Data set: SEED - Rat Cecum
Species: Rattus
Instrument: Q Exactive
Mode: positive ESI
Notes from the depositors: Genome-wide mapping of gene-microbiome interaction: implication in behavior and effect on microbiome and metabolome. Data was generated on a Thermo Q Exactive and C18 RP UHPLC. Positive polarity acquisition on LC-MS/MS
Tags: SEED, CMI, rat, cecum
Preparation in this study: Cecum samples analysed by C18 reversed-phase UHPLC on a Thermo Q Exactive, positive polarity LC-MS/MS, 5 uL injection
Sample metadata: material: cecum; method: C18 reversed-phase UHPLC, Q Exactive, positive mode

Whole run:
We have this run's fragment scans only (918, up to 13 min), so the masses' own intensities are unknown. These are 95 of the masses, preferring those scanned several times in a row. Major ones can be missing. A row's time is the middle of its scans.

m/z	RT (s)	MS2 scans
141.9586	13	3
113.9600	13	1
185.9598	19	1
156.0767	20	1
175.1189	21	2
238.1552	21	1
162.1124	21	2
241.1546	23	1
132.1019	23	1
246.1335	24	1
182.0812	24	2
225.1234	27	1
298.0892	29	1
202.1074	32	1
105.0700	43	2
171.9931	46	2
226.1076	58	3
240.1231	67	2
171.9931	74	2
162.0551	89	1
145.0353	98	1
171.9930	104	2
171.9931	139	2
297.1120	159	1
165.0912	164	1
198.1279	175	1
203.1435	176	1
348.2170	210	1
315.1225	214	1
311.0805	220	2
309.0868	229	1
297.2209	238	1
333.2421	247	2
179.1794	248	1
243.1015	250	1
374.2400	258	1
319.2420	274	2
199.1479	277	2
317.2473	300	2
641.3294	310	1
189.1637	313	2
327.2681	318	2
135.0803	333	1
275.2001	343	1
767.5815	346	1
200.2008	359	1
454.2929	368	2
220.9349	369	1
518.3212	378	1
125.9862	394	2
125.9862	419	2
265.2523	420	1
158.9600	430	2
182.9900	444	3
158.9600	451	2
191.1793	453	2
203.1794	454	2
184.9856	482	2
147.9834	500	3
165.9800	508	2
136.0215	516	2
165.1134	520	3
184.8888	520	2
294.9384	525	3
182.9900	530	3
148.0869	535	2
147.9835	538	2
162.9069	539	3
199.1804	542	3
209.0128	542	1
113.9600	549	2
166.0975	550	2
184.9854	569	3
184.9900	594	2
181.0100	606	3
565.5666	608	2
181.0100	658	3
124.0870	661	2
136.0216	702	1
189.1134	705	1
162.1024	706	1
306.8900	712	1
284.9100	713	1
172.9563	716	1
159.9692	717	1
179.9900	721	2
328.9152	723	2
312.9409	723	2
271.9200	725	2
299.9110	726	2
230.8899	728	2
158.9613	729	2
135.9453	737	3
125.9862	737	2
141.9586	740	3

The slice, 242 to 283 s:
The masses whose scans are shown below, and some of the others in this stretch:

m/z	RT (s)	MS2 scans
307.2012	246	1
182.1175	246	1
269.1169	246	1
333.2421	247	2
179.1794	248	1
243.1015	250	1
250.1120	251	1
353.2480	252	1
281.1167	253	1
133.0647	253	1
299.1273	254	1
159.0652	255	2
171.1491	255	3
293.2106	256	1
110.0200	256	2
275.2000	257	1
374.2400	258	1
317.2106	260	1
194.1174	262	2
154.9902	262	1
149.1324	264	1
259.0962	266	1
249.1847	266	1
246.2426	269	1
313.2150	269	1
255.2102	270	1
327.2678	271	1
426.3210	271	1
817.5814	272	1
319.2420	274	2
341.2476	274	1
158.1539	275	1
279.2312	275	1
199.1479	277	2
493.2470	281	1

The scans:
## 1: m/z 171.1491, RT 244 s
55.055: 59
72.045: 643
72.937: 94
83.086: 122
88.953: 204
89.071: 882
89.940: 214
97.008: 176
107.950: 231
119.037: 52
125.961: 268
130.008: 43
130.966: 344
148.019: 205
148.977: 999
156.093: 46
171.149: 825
Tentative composition C9H19N2O+.

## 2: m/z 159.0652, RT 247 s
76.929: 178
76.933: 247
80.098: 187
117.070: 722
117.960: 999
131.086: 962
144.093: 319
Tentative composition C7H11O4+. This scan alone may not settle the call.

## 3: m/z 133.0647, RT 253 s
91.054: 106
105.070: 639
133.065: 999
The ion is C9H9O+.

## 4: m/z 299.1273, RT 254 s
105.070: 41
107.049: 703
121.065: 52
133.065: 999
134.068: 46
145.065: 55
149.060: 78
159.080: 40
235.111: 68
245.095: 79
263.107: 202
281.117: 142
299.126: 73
Level 2: Enterolactone | C18H18O4 | [M+H]+ | O=C1OCC(Cc2cccc(O)c2)C1Cc1cccc(O)c1

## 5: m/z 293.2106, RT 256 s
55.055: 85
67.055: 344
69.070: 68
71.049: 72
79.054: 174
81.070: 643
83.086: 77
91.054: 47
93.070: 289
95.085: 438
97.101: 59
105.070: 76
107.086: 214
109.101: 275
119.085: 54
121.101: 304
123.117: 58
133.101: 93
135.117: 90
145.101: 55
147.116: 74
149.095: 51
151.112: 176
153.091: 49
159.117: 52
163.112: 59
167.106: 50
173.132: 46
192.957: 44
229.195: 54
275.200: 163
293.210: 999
The ion is C18H29O3+. Likely class: Fatty Acyls.

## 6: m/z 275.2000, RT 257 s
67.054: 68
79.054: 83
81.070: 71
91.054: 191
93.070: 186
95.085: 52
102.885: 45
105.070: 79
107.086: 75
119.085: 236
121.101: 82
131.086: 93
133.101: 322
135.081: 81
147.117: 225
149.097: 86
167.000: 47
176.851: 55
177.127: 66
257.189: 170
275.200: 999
Assigned ions: 133.101 C10H13+, 119.085 C9H11+. The ion is C18H27O2+. Likely class: Fatty Acyls.

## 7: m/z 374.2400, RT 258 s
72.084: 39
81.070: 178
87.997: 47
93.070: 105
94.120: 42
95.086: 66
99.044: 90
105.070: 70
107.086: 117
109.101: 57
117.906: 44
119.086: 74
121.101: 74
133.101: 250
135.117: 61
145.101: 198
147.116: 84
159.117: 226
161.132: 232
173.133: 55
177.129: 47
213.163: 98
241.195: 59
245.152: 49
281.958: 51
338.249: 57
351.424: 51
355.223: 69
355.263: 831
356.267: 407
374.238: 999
Small ions: 161.132 C12H17+, 159.117 C12H15+, 145.101 C11H13+, 133.101 C10H13+, 81.070 C6H9+.

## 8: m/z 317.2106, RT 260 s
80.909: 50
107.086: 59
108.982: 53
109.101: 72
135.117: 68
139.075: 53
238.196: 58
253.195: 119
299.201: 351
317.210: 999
The ion is C20H29O3+.
Possible structures for C20H28O3 [M+H]+ (probability):
CC1=CCCC2(C)OC2CCC(C)=CC2OC(=O)C(C)=C2CC1, p=0.25
Hardwickic acid, CC1CCC2(C)C(C(=O)O)=CCCC2C1(C)CCc1ccoc1, p=0.05
Rosenonolactone, C=CC1(C)CCC2(C)C(C1)C(=O)CC1C3(C)CCCC12OC3=O, p=0.04
C=C1CCC2C(C=O)C(C3(C)CC4CCC3C(=O)O4)CCC12C, p=0.04
CC(C)c1ccc2c(c1)C(O)CC1C(C)(C(=O)O)CCCC21C, p=0.04
none of these, p=0.58

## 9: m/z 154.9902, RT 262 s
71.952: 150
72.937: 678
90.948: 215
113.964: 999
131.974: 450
Likely inorganic or metal-containing ion.

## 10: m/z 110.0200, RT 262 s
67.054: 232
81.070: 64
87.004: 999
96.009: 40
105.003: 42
Likely inorganic or metal-containing ion. This scan alone may not settle the call.

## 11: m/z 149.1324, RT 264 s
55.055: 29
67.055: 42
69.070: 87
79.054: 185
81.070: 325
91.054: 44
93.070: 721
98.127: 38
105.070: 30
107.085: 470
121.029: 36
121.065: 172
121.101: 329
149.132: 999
Fragment formulas: 121.101 C9H13+, 107.085 C8H11+, 93.070 C7H9+, 81.070 C6H9+. The ion is C11H17+.

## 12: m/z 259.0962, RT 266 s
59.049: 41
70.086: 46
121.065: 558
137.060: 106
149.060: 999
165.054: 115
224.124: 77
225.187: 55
Assigned ions: 165.054 C9H9O3+, 149.060 C9H9O2+, 121.065 C8H9O+. The ion is C15H15O4+.

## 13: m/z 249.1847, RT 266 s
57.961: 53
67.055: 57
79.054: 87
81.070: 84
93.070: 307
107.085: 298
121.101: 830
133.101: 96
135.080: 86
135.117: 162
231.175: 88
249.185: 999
The ion is C16H25O2+.

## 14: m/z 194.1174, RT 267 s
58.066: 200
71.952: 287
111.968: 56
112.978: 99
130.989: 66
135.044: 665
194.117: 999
Precursor loses C3H9N to 135.044. Assigned ions: 135.044 C8H7O2+, 58.066 C3H8N+. Likely formula C11H16NO2 ([M]+, ion C11H16NO2+).
Possible structures for C11H16NO2 [M]+ (probability):
(4-carboxyphenyl)methyl-trimethylazanium, C[N+](C)(C)Cc1ccc(C(=O)O)cc1, p=0.48
(3-carboxyphenyl)methyl-trimethylazanium, C[N+](C)(C)Cc1cccc(C(=O)O)c1, p=0.03
none of these, p=0.49

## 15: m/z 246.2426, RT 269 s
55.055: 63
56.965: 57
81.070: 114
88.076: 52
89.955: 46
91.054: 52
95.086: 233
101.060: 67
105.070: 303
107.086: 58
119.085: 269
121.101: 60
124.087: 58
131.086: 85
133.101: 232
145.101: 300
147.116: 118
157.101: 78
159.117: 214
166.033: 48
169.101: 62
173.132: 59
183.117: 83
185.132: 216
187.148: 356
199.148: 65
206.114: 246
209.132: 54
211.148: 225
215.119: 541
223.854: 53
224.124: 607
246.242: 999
The ion is C14H32NO2+. This scan alone may not settle the call. Some main peaks are unassigned, so the spectrum may be mixed.

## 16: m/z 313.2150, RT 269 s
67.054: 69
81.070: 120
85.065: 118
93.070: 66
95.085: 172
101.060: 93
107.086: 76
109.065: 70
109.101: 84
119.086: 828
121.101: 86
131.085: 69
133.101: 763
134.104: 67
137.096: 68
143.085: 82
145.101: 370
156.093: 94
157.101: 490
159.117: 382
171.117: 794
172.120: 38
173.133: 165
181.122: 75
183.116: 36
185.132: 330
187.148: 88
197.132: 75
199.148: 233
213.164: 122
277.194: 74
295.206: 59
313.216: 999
Tentative composition C21H29O2+.

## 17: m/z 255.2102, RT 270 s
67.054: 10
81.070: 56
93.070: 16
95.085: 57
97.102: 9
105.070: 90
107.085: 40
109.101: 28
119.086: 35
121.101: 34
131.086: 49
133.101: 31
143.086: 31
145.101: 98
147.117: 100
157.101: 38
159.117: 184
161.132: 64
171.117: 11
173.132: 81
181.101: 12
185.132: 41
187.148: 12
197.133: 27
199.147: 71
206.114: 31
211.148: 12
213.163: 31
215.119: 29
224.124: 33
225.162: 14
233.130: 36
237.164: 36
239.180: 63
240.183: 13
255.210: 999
The ion is C19H27+.
Possible structures (probability):
Androsterone, CC12CCC3C(CCC4CC(O)CCC43C)C1CCC2=O as [M+H-2H2O]+, p=0.17
CC12CCCC1C1=CC=C3C=CCCC3(C)C1CC2 as [M+H]+, p=0.16
none of these, p=0.67

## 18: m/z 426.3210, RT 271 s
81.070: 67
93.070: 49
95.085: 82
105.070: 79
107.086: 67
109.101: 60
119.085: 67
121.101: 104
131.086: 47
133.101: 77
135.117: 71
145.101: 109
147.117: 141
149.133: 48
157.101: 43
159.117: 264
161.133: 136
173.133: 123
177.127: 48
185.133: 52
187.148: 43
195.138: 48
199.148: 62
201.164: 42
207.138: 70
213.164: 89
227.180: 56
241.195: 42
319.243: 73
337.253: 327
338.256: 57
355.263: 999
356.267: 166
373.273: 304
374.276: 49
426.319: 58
Fragments: 355.263 C24H35O2+, 337.253 C24H33O+. Likely Muricholic acid, CC(CCC(=O)O)C1CCC2C3C(O)C(O)C4CC(O)CCC4(C)C3CCC12C (C24H40O5, [M+NH4]+).
Possible structures for C24H40O5 [M+NH4]+ (probability):
Muricholic acid, CC(CCC(=O)O)C1CCC2C3C(O)C(O)C4CC(O)CCC4(C)C3CCC12C, p=0.73
CC(CCC(=O)O)C1CCC2C3C(O)CC4CC(O)CCC4(C)C3C(O)CC12C, p=0.05
none of these, p=0.22

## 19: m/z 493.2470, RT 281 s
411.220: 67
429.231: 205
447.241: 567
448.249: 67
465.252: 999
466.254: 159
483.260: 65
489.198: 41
Precursor loses CO to 465.252, CH2O2 to 447.241, CH2O2 + H2O to 429.231. Tentative formulas, best first: C26H38ClN2O5+ 0.08.

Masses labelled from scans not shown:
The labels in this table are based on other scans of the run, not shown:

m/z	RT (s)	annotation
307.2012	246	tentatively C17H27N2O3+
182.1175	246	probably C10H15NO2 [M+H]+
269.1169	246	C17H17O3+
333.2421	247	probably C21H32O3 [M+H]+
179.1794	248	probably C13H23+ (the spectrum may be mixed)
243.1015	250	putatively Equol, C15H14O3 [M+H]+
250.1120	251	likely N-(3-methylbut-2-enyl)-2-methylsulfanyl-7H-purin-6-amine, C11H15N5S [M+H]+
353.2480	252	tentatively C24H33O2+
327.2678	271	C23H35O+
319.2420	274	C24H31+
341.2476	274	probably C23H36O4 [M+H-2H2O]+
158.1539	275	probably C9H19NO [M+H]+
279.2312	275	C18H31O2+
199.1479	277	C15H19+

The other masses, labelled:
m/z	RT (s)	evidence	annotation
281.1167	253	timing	probably [M+H-H2O]+ of the molecule that gives 299.1273 (putatively Enterolactone)
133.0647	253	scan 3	C9H9O+
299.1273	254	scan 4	putatively Enterolactone, C18H18O4 [M+H]+
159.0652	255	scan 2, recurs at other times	tentatively C7H11O4+ (perhaps background, or a peak's tail)
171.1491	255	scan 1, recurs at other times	tentatively C9H19N2O+ (perhaps background, or a peak's tail)
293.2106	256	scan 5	C18H29O3+
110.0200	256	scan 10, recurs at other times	probably an inorganic or metal-containing ion (perhaps background, or a peak's tail)
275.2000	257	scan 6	C18H27O2+
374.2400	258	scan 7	not assigned
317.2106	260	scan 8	C20H29O3+
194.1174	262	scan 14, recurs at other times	probably C11H16NO2 [M]+ (perhaps background, or a peak's tail)
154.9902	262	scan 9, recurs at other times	probably an inorganic or metal-containing ion (perhaps background, or a peak's tail)
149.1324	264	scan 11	C11H17+
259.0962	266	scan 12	C15H15O4+
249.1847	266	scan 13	C16H25O2+
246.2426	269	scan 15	probably C14H32NO2+ (the spectrum may be mixed)
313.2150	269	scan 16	tentatively C21H29O2+
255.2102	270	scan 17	C19H27+
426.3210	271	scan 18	likely Muricholic acid, C24H40O5 [M+NH4]+
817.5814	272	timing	probably [2M+H]+ of the molecule that gives 426.3210 (likely Muricholic acid)
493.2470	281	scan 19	not assigned

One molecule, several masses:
- At 254 s, 2 masses probably come from one molecule, putatively Enterolactone (C18H18O4): 299.1273 [M+H]+ and 281.1167 [M+H-H2O]+.
- At 271 s, 2 masses probably come from one molecule, likely Muricholic acid (C24H40O5): 426.3210 [M+NH4]+ and 817.5814 [2M+H]+.